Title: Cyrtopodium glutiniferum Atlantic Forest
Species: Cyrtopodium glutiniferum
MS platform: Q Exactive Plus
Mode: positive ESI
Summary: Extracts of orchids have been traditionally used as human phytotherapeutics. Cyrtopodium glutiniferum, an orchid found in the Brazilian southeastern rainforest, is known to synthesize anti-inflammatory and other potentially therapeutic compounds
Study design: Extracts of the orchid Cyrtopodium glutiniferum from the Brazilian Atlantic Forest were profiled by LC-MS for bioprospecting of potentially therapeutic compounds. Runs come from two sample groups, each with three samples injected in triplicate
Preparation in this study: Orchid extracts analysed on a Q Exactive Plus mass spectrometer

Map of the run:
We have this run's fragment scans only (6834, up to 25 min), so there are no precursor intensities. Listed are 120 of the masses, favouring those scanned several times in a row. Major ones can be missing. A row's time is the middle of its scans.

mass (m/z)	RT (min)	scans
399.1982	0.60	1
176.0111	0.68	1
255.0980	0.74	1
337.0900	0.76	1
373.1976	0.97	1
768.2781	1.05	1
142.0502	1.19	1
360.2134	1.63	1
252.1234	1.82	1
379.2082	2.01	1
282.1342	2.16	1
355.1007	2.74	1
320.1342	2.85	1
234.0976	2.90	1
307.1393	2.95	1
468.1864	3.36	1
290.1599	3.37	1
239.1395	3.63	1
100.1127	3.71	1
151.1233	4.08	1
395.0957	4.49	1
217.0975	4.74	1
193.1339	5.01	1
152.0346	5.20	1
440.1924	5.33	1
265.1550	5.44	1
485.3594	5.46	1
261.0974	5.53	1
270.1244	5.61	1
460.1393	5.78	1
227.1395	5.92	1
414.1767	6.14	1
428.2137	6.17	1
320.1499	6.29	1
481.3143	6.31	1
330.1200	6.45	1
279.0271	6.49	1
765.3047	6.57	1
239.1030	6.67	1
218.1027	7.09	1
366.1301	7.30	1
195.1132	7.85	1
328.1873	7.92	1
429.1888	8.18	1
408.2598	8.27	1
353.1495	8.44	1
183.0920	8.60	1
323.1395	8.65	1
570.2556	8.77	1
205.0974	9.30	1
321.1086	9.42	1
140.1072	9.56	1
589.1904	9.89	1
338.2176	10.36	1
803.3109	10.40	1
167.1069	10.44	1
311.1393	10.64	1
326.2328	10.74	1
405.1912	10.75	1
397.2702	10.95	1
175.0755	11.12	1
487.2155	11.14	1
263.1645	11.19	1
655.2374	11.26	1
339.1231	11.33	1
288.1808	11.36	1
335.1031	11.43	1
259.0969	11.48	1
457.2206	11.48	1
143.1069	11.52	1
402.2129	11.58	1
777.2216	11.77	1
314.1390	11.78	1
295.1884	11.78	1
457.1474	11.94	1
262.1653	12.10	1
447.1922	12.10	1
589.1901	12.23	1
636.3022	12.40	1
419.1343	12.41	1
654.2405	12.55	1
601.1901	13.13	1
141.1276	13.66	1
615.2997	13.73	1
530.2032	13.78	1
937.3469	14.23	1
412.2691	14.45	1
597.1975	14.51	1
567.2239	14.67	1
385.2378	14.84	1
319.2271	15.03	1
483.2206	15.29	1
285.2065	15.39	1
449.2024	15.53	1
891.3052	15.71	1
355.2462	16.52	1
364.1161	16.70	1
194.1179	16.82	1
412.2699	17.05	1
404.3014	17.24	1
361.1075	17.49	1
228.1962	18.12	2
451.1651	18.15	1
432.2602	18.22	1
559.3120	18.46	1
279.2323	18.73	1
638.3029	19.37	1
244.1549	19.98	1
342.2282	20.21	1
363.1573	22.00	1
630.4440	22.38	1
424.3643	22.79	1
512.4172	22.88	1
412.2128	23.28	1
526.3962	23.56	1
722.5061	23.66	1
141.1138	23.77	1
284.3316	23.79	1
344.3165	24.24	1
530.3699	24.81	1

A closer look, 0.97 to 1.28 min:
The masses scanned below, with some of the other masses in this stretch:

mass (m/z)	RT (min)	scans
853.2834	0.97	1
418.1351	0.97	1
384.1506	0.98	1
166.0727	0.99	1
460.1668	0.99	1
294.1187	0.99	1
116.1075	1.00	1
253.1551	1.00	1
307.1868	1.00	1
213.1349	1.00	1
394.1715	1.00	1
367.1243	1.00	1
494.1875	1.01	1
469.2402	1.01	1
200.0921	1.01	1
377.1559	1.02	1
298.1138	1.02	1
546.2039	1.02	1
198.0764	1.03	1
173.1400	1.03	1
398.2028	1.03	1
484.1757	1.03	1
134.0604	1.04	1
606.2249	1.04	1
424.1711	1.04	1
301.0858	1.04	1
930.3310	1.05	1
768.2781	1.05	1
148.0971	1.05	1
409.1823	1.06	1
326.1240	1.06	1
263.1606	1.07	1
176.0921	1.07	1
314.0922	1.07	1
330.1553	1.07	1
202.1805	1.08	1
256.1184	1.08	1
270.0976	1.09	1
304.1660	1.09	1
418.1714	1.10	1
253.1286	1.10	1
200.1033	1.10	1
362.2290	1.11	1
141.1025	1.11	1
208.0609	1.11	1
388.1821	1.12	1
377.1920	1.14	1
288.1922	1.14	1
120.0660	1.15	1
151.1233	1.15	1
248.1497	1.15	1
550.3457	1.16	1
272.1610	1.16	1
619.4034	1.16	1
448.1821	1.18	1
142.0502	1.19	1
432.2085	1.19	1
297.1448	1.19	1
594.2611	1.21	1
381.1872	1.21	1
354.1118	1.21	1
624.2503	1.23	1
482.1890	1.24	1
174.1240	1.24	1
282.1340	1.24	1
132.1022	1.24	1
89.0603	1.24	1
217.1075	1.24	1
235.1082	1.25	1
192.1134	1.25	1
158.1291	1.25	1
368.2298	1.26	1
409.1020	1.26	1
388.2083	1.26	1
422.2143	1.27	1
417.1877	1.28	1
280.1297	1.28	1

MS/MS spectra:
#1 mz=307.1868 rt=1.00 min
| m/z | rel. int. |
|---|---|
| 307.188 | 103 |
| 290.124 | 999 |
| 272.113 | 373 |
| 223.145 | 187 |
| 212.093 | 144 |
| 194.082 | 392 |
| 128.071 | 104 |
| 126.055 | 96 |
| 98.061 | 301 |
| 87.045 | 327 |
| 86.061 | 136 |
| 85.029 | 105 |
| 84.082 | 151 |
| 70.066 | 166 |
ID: Likely formula C13H26N2O6 ([M+H]+, ion C13H27N2O6+). (p = 0.90). Likely class: Organooxygen compounds. A better scan would help confirm this.
Peak formulas, by exact mass:
  70.066 = C4H8N+
  84.082 = C5H10N+
  85.029 = C4H5O2+
  86.061 = C4H8NO+
  87.045 = C4H7O2+
  98.061 = C5H8NO+
  126.055 = C6H8NO2+
  128.071 = C6H10NO2+ (loss of C7H17NO4)
  194.082 = C10H12NO3+
  212.093 = C10H14NO4+
  223.145 = C12H19N2O2+
  307.188 = C13H27N2O6+ (precursor)
Ranked candidates for C13H26N2O6 [M+H]+:
  0.16 CC(=O)NCCCCCNCC(=O)C(O)C(O)C(O)CO (in silico)
  0.03 CC(=O)NCCCCCNCC1(O)OC(CO)C(O)C1O (in silico)
  0.81 not listed

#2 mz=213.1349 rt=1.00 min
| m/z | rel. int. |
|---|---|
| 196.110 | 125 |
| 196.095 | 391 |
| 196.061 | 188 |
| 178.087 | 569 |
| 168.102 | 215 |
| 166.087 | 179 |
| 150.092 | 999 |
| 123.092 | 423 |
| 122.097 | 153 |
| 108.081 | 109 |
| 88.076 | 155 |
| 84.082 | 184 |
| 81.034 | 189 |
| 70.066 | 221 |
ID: Ion formula probably C9H17N4O2+.

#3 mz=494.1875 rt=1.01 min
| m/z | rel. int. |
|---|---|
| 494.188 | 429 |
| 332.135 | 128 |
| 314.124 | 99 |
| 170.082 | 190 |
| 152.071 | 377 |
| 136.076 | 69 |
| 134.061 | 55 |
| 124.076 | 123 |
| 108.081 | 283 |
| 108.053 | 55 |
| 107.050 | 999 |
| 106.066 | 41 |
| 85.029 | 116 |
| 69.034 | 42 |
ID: The ion is C20H32NO13+. (p = 1.00).
Peak formulas, by exact mass:
  69.034 = C4H5O+
  85.029 = C4H5O2+
  106.066 = C7H8N+
  107.050 = C7H7O+
  108.081 = C7H10N+
  124.076 = C7H10NO+
  134.061 = C8H8NO+
  136.076 = C8H10NO+
  152.071 = C8H10NO2+
  170.082 = C8H12NO3+
  314.124 = C14H20NO7+ (loss of C6H12O6)
  332.135 = C14H22NO8+ (loss of C6H10O5)
  494.188 = C20H32NO13+ (precursor)

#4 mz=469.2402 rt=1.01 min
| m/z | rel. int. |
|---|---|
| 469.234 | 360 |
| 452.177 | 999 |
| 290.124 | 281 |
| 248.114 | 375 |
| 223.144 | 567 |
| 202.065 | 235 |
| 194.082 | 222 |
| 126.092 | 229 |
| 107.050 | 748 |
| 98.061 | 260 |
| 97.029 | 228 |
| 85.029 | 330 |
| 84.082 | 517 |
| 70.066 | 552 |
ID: Low-mass fragments fit 126.092 C7H12NO+, 107.050 C7H7O+, 98.061 C5H8NO+, 97.029 C5H5O2+, 85.029 C4H5O2+, 84.082 C5H10N+, 70.066 C4H8N+.

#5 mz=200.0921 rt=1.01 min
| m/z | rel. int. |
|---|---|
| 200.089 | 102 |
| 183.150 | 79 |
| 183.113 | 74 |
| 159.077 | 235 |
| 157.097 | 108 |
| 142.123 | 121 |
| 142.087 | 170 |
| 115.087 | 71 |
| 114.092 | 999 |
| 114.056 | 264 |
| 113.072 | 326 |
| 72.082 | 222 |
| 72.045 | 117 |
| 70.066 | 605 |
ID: Likely formula C9H13NO4 ([M+H]+, ion C9H14NO4+). (p = 0.74).
Peak formulas, by exact mass:
  70.066 = C4H8N+ (loss of C5H6O4)
  72.045 = C3H6NO+ (loss of C6H8O3)
  72.082 = C4H10N+ (loss of C5H4O4)
  114.056 = C5H8NO2+ (loss of C4H6O2)
  114.092 = C6H12NO+ (loss of C3H2O3)
  142.087 = C7H12NO2+ (loss of C2H2O2)

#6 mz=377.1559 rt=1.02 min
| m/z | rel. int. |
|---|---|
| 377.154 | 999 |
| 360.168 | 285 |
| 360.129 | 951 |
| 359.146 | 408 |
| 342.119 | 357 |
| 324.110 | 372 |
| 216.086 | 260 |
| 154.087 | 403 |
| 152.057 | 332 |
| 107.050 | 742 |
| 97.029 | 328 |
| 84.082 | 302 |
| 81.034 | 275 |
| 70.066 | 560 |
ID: Losses from the precursor: H2O to 359.146. Low-mass fragments fit 154.087 C8H12NO2+, 107.050 C7H7O+, 97.029 C5H5O2+, 84.082 C5H10N+, 81.034 C5H5O+, 70.066 C4H8N+.

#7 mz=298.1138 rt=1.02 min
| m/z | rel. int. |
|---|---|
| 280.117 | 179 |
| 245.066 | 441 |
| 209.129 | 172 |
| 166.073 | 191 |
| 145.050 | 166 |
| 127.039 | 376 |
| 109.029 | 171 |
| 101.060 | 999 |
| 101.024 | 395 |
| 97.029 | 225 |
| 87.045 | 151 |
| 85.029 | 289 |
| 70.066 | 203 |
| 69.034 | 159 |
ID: The ion is C10H20NO9+. (p = 0.99).
Peak formulas, by exact mass:
  69.034 = C4H5O+
  85.029 = C4H5O2+
  87.045 = C4H7O2+
  97.029 = C5H5O2+
  101.024 = C4H5O3+ (loss of C6H15NO6)
  101.060 = C5H9O2+ (loss of C5H11NO7)
  109.029 = C6H5O2+
  127.039 = C6H7O3+
  145.050 = C6H9O4+ (loss of C4H11NO5)
  166.073 = C5H12NO5+ (loss of C5H8O4)
  245.066 = C10H13O7+ (loss of 2 H2O + NH3)

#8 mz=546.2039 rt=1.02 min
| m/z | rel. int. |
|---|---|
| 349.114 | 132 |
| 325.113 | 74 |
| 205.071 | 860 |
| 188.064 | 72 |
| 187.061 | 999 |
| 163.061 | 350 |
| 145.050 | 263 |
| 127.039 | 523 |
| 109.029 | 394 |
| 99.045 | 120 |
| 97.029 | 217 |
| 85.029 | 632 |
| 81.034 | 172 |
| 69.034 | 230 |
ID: Likely formula C20H32O16 ([M+NH4]+, ion C20H36NO16+). (p = 0.93).
Peak formulas, by exact mass:
  69.034 = C4H5O+
  81.034 = C5H5O+
  85.029 = C4H5O2+
  97.029 = C5H5O2+
  99.045 = C5H7O2+
  109.029 = C6H5O2+
  127.039 = C6H7O3+
  145.050 = C6H9O4+
  163.061 = C6H11O5+
  187.061 = C8H11O5+
  205.071 = C8H13O6+
  349.114 = C14H21O10+ (loss of C6H15NO6)

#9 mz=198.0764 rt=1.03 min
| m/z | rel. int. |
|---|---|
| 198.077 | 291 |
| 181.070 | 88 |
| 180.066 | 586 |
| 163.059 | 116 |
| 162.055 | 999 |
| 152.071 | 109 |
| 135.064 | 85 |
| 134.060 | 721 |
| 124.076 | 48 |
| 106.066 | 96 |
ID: The ion is C9H12NO4+. (p = 1.00).
Peak formulas, by exact mass:
  106.066 = C7H8N+ (loss of C2H4O4)
  124.076 = C7H10NO+ (loss of C2H2O3)
  134.060 = C8H8NO+ (loss of CH2O2 + H2O)
  152.071 = C8H10NO2+ (loss of CH2O2)
  162.055 = C9H8NO2+ (loss of 2 H2O)
  180.066 = C9H10NO3+ (loss of H2O)
  198.077 = C9H12NO4+ (precursor)

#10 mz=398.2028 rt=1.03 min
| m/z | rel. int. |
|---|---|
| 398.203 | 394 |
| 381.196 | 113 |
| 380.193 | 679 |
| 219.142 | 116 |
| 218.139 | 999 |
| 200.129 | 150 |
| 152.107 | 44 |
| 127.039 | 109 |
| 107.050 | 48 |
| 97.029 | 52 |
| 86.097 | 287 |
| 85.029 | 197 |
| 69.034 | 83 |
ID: Likely formula C16H31NO10 ([M+H]+, ion C16H32NO10+). (p = 0.97). Likely class: Organooxygen compounds.
Peak formulas, by exact mass:
  69.034 = C4H5O+
  85.029 = C4H5O2+
  86.097 = C5H12N+
  97.029 = C5H5O2+
  107.050 = C7H7O+
  127.039 = C6H7O3+
  152.107 = C9H14NO+
  200.129 = C10H18NO3+ (loss of C6H14O7)
  218.139 = C10H20NO4+ (loss of C6H12O6)
  380.193 = C16H30NO9+ (loss of H2O)
  398.203 = C16H32NO10+ (precursor)

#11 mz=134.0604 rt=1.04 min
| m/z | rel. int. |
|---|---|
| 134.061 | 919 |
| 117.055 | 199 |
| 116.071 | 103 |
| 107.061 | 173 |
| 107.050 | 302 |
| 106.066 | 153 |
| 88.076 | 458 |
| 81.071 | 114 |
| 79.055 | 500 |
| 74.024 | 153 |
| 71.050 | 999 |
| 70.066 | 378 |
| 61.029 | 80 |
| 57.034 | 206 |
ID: The ion is C8H8NO+.

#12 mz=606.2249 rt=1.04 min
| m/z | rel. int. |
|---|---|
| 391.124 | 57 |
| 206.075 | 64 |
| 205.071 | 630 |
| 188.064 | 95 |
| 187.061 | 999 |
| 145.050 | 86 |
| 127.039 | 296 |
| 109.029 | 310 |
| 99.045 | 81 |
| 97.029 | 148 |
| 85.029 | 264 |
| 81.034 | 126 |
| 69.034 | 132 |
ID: Likely formula C22H36O18 ([M+NH4]+, ion C22H40NO18+). (p = 0.99).
Peak formulas, by exact mass:
  69.034 = C4H5O+
  81.034 = C5H5O+
  85.029 = C4H5O2+
  97.029 = C5H5O2+
  99.045 = C5H7O2+
  109.029 = C6H5O2+
  127.039 = C6H7O3+
  145.050 = C6H9O4+
  187.061 = C8H11O5+
  205.071 = C8H13O6+

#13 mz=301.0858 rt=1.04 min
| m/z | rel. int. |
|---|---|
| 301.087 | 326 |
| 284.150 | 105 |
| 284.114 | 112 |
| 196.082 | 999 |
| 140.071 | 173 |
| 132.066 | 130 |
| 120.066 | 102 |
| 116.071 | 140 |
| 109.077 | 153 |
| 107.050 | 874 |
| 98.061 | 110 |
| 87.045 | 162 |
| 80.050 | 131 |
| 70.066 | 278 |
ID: Low-mass fragments fit 140.071 C7H10NO2+, 132.066 C5H10NO3+, 120.066 C4H10NO3+, 116.071 C5H10NO2+, 109.077 C6H9N2+, 107.050 C7H7O+, 98.061 C5H8NO+, 87.045 C4H7O2+, 80.050 C5H6N+, 70.066 C4H8N+.

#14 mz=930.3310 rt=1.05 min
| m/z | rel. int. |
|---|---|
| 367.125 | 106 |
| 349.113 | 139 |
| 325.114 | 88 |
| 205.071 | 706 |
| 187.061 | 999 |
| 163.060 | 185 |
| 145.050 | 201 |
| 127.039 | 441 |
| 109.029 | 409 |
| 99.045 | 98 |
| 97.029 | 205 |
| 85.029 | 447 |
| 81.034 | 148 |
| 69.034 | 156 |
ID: Likely formula C34H56O28 ([M+NH4]+, ion C34H60NO28+). (p = 0.93).
Peak formulas, by exact mass:
  69.034 = C4H5O+
  81.034 = C5H5O+
  85.029 = C4H5O2+
  97.029 = C5H5O2+
  99.045 = C5H7O2+
  109.029 = C6H5O2+
  127.039 = C6H7O3+
  145.050 = C6H9O4+
  163.060 = C6H11O5+
  187.061 = C8H11O5+
  205.071 = C8H13O6+
  325.114 = C12H21O10+
  367.125 = C14H23O11+

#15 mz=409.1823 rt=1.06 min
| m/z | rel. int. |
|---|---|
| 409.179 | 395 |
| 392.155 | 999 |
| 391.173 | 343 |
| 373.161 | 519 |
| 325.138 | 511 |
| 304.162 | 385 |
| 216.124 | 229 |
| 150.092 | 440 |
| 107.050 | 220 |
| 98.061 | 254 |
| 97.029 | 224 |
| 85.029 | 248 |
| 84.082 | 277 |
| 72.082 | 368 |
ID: Losses from the precursor: H2O to 391.173. Low-mass fragments fit 150.092 C9H12NO+, 107.050 C7H7O+, 98.061 C5H8NO+, 97.029 C5H5O2+, 85.029 C4H5O2+, 84.082 C5H10N+.

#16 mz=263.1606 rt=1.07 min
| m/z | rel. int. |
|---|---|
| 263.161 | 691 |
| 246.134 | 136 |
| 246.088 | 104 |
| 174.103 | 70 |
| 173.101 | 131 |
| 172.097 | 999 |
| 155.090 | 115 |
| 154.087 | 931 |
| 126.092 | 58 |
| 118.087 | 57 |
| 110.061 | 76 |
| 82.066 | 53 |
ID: Likely formula C11H22N2O5 ([M+H]+, ion C11H23N2O5+). (p = 0.86).
Peak formulas, by exact mass:
  82.066 = C5H8N+ (loss of C6H15NO5)
  110.061 = C6H8NO+
  118.087 = C5H12NO2+ (loss of C6H11NO3)
  126.092 = C7H12NO+ (loss of C4H11NO4)
  154.087 = C8H12NO2+
  172.097 = C8H14NO3+ (loss of C3H9NO2)
  246.134 = C11H20NO5+ (loss of NH3)
  263.161 = C11H23N2O5+ (precursor)

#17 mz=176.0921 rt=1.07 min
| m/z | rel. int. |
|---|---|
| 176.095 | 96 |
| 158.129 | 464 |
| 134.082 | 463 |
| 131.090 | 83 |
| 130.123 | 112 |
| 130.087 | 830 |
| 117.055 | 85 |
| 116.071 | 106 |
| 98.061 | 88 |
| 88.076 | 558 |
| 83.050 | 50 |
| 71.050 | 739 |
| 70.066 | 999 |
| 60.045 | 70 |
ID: Likely formula C7H13NO4 ([M+H]+, ion C7H14NO4+). (p = 0.96).
Peak formulas, by exact mass:
  60.045 = C2H6NO+ (loss of C5H8O3)
  70.066 = C4H8N+ (loss of C3H6O4)
  71.050 = C4H7O+ (loss of C3H7NO3)
  83.050 = C5H7O+ (loss of C2H7NO3)
  88.076 = C4H10NO+ (loss of C3H4O3)
  98.061 = C5H8NO+ (loss of C2H6O3)
  116.071 = C5H10NO2+ (loss of C2H4O2)
  117.055 = C5H9O3+ (loss of C2H5NO)
  130.087 = C6H12NO2+ (loss of CH2O2)
  134.082 = C5H12NO3+ (loss of C2H2O)
  176.095 = C7H14NO4+ (precursor)
Ranked candidates for C7H13NO4 [M+H]+:
  0.11 5-acetamido-2-hydroxypentanoic acid, CC(=O)NCCCC(O)C(=O)O
  0.07 2-acetamido-5-hydroxypentanoic acid, CC(=O)NC(CCCO)C(=O)O (in silico)
  0.82 not listed

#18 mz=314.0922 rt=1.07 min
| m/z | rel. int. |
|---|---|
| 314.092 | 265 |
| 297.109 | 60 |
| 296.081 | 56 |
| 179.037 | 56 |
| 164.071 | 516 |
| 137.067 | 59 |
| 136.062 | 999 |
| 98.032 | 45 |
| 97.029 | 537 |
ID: Tentatively 5'-Deoxy-5'-(methylsulfinyl)adenosine, C[S+]([O-])CC1OC(n2cnc3c(N)ncnc32)C(O)C1O (C11H15N5O4S, [M+H]+). (p = 0.69).
Peak formulas, by exact mass:
  97.029 = C5H5O2+
  136.062 = C5H6N5+ (loss of C6H10O4S)
  164.071 = C9H10NO2+ (loss of C2H6N4O2S)
  179.037 = C6H11O4S+ (loss of C5H5N5)
  314.092 = C11H16N5O4S+ (precursor)
Ranked candidates for C11H15N5O4S [M+H]+:
  0.69 5'-Deoxy-5'-(methylsulfinyl)adenosine, C[S+]([O-])CC1OC(n2cnc3c(N)ncnc32)C(O)C1O
  0.31 not listed

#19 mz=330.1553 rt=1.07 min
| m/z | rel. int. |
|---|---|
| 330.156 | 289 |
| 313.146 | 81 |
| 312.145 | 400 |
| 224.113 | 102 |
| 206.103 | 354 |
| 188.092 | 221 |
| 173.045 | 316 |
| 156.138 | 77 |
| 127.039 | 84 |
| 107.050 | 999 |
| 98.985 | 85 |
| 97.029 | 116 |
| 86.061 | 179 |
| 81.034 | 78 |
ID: The ion is C15H24NO7+. (p = 0.99).
Peak formulas, by exact mass:
  81.034 = C5H5O+
  86.061 = C4H8NO+
  97.029 = C5H5O2+
  107.050 = C7H7O+
  127.039 = C6H7O3+
  156.138 = C9H18NO+ (loss of C6H6O6)
  173.045 = C7H9O5+ (loss of C8H15NO2)
  188.092 = C8H14NO4+ (loss of C7H10O3)
  206.103 = C8H16NO5+ (loss of C7H8O2)
  224.113 = C8H18NO6+ (loss of C7H6O)
  312.145 = C15H22NO6+ (loss of H2O)
  330.156 = C15H24NO7+ (precursor)

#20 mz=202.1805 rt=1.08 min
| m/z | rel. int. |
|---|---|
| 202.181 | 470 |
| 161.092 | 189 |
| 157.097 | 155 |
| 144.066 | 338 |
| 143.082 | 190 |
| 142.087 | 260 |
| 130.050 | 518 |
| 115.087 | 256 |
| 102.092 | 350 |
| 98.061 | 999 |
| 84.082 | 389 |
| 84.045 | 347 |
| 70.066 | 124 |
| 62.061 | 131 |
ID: The ion is C11H24NO2+. (p = 0.99).
Peak formulas, by exact mass:
  62.061 = C2H8NO+ (loss of C9H16O)
  70.066 = C4H8N+ (loss of C7H16O2)
  84.045 = C4H6NO+
  84.082 = C5H10N+ (loss of C6H14O2)
  98.061 = C5H8NO+
  102.092 = C5H12NO+ (loss of C6H12O)
  202.181 = C11H24NO2+ (precursor)

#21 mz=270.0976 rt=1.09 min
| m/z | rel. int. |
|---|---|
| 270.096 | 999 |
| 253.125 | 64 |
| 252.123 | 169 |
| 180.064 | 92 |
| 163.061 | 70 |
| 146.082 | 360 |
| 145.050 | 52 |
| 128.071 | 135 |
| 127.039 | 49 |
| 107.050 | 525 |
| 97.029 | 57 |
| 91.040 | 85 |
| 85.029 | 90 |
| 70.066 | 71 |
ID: Low-mass fragments fit 146.082 C6H12NO3+, 145.050 C6H9O4+, 128.071 C6H10NO2+, 127.039 C6H7O3+, 107.050 C7H7O+, 97.029 C5H5O2+, 91.040 C3H7O3+, 85.029 C4H5O2+.

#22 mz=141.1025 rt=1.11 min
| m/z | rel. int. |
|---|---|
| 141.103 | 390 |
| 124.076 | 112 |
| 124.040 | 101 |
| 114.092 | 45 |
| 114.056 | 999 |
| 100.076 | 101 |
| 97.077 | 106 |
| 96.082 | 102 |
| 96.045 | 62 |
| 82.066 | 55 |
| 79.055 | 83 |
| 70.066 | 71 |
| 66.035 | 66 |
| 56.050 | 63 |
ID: Ion formula probably C7H13N2O+. Much of the strong signal is not assigned to this ion.

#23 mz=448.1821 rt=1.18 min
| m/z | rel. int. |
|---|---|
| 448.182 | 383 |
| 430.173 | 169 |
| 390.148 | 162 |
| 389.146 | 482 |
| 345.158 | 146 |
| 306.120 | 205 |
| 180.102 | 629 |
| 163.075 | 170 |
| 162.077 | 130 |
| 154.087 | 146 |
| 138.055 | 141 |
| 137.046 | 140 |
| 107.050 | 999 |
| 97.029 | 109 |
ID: Likely formula C19H29NO11 ([M+H]+, ion C19H30NO11+). (p = 0.83).
Peak formulas, by exact mass:
  97.029 = C5H5O2+
  107.050 = C7H7O+
  138.055 = C7H8NO2+
  154.087 = C8H12NO2+
  162.077 = C6H12NO4+
  163.075 = C10H11O2+
  180.102 = C10H14NO2+
  306.120 = C12H20NO8+ (loss of C7H10O3)
  389.146 = C17H25O10+ (loss of C2H5NO)
  430.173 = C19H28NO10+ (loss of H2O)
  448.182 = C19H30NO11+ (precursor)

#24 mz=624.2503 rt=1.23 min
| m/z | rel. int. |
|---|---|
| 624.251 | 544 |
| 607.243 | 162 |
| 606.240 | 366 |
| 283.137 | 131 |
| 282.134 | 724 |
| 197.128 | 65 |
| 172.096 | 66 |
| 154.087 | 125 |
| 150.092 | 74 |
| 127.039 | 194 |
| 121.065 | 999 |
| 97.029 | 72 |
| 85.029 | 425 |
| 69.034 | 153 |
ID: Likely formula C26H41NO16 ([M+H]+, ion C26H42NO16+). (p = 0.98).
Peak formulas, by exact mass:
  69.034 = C4H5O+
  85.029 = C4H5O2+
  97.029 = C5H5O2+
  121.065 = C8H9O+
  127.039 = C6H7O3+
  150.092 = C9H12NO+
  154.087 = C8H12NO2+
  282.134 = C14H20NO5+
  624.251 = C26H42NO16+ (precursor)

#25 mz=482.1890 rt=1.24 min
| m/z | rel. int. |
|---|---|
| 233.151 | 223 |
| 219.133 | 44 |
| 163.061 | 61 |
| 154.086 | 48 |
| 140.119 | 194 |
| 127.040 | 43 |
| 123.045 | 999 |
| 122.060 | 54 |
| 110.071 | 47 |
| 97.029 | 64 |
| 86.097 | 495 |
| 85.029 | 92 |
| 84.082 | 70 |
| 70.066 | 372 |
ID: The ion is C19H32NO13+. A better scan would help confirm this. (p = 0.91).
Peak formulas, by exact mass:
  85.029 = C4H5O2+
  97.029 = C5H5O2+
  123.045 = C7H7O2+
  127.040 = C6H7O3+
  154.086 = C8H12NO2+
  163.061 = C6H11O5+

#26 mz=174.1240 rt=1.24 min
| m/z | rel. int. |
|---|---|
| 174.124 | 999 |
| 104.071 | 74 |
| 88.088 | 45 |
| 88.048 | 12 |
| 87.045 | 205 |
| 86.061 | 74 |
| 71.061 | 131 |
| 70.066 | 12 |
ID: Likely formula C7H15N3O2 ([M+H]+, ion C7H16N3O2+). (p = 0.92).
Peak formulas, by exact mass:
  70.066 = C4H8N+ (loss of C3H8N2O2)
  71.061 = C3H7N2+ (loss of C4H9NO2)
  86.061 = C4H8NO+ (loss of C3H8N2O)
  87.045 = C4H7O2+ (loss of C3H9N3)
  88.088 = C3H10N3+ (loss of C4H6O2)
  104.071 = C4H10NO2+ (loss of C3H6N2)
  174.124 = C7H16N3O2+ (precursor)
Ranked candidates for C7H15N3O2 [M+H]+:
  0.14 4-[[amino(dimethylamino)methylidene]amino]butanoic acid, CN(C)C(N)=NCCCC(=O)O
  0.86 not listed

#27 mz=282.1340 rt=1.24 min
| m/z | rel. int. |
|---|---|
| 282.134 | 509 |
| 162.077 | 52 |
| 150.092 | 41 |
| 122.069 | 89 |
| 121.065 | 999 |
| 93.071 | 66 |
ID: The ion is C14H20NO5+. (p = 1.00).
Peak formulas, by exact mass:
  93.071 = C7H9+ (loss of C7H11NO5)
  121.065 = C8H9O+ (loss of C6H11NO4)
  150.092 = C9H12NO+ (loss of C5H8O4)
  162.077 = C6H12NO4+ (loss of C8H8O)
  282.134 = C14H20NO5+ (precursor)

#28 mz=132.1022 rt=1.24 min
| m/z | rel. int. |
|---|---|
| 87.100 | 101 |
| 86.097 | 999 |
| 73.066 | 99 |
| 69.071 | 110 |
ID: The ion is C6H14NO2+. (p = 1.00).
Peak formulas, by exact mass:
  69.071 = C5H9+ (loss of CH5NO2)
  73.066 = C4H9O+ (loss of C2H5NO)
  86.097 = C5H12N+ (loss of CH2O2)

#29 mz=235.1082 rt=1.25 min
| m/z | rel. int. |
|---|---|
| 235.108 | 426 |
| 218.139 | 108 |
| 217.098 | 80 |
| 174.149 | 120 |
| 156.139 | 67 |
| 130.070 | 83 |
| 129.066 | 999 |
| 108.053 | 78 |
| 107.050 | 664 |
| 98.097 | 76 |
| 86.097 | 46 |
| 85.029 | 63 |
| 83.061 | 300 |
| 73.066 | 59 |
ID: Likely formula C12H14N2O3 ([M+H]+, ion C12H15N2O3+). (p = 0.77).
Peak formulas, by exact mass:
  73.066 = C4H9O+ (loss of C8H6N2O2)
  83.061 = C4H7N2+ (loss of C8H8O3)
  85.029 = C4H5O2+ (loss of C8H10N2O)
  98.097 = C6H12N+ (loss of C6H3NO3)
  107.050 = C7H7O+ (loss of C5H8N2O2)
  129.066 = C5H9N2O2+ (loss of C7H6O)
  217.098 = C12H13N2O2+ (loss of H2O)
  235.108 = C12H15N2O3+ (precursor)

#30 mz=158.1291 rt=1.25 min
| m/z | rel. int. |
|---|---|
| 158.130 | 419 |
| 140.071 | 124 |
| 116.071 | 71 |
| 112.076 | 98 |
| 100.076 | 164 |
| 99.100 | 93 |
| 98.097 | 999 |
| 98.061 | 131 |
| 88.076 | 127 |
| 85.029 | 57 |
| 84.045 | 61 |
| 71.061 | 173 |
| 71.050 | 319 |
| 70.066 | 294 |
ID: Likely formula C7H15N3O ([M+H]+, ion C7H16N3O+). (p = 0.85).
Peak formulas, by exact mass:
  70.066 = C4H8N+ (loss of C3H8N2O)
  71.050 = C4H7O+ (loss of C3H9N3)
  71.061 = C3H7N2+ (loss of C4H9NO)
  84.045 = C4H6NO+ (loss of C3H10N2)
  88.076 = C4H10NO+ (loss of C3H6N2)
  98.061 = C5H8NO+ (loss of C2H8N2)
  98.097 = C6H12N+ (loss of CH4N2O)
  100.076 = C5H10NO+ (loss of C2H6N2)
  112.076 = C6H10NO+ (loss of CH6N2)
  158.130 = C7H16N3O+ (precursor)

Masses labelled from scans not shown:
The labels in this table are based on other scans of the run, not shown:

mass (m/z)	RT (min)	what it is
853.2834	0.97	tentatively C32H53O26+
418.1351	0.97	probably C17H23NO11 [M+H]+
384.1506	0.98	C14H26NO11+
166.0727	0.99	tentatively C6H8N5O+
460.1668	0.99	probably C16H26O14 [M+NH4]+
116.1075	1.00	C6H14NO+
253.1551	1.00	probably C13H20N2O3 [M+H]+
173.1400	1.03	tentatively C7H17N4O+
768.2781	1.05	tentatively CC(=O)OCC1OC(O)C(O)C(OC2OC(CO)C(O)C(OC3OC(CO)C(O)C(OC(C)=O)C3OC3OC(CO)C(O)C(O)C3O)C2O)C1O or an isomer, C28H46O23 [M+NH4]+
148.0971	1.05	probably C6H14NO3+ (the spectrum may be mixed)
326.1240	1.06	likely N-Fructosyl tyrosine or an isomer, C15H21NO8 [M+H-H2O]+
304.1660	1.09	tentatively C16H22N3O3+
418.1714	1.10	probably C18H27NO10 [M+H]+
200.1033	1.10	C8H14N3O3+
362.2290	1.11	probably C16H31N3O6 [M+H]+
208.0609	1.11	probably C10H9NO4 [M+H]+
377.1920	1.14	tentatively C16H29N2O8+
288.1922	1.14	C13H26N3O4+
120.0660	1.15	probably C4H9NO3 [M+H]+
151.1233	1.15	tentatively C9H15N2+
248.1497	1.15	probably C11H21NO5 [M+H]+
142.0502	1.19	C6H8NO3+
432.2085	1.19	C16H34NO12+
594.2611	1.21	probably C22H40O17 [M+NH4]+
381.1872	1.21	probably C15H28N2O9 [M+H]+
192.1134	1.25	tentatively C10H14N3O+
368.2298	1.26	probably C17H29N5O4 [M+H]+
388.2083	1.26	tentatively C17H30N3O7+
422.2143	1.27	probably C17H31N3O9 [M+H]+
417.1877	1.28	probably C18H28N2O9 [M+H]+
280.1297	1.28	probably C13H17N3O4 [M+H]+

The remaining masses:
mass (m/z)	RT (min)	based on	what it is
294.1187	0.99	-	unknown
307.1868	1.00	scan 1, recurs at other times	probably C13H26N2O6 [M+H]+ (perhaps background, or a peak's tail)
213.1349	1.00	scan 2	tentatively C9H17N4O2+
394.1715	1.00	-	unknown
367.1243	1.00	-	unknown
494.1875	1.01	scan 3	C20H32NO13+
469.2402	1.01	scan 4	unknown
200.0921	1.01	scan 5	probably C9H13NO4 [M+H]+
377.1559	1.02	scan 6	unknown
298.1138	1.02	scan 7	C10H20NO9+
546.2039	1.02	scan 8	probably C20H32O16 [M+NH4]+
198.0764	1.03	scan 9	C9H12NO4+
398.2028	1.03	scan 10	probably C16H31NO10 [M+H]+
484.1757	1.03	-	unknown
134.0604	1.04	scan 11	probably C8H8NO+
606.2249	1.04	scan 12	probably C22H36O18 [M+NH4]+
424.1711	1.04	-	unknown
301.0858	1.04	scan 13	unknown
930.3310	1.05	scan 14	probably C34H56O28 [M+NH4]+
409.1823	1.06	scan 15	unknown
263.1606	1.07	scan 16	probably C11H22N2O5 [M+H]+
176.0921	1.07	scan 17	probably C7H13NO4 [M+H]+
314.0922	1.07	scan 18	tentatively 5'-Deoxy-5'-(methylsulfinyl)adenosine, C11H15N5O4S [M+H]+
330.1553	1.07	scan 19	C15H24NO7+
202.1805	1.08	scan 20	C11H24NO2+
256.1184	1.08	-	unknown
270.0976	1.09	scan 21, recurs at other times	unknown (perhaps background, or a peak's tail)
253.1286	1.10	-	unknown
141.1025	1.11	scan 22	tentatively C7H13N2O+ (the spectrum may be mixed)
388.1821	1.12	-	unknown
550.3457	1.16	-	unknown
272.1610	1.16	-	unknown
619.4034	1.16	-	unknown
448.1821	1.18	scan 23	probably C19H29NO11 [M+H]+
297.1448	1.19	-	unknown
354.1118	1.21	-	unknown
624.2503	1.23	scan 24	probably C26H41NO16 [M+H]+
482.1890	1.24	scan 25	probably C19H32NO13+
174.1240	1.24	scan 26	probably C7H15N3O2 [M+H]+
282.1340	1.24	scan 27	C14H20NO5+
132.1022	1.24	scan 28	C6H14NO2+
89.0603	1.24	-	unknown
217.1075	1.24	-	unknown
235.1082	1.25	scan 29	probably C12H14N2O3 [M+H]+
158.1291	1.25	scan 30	probably C7H15N3O [M+H]+
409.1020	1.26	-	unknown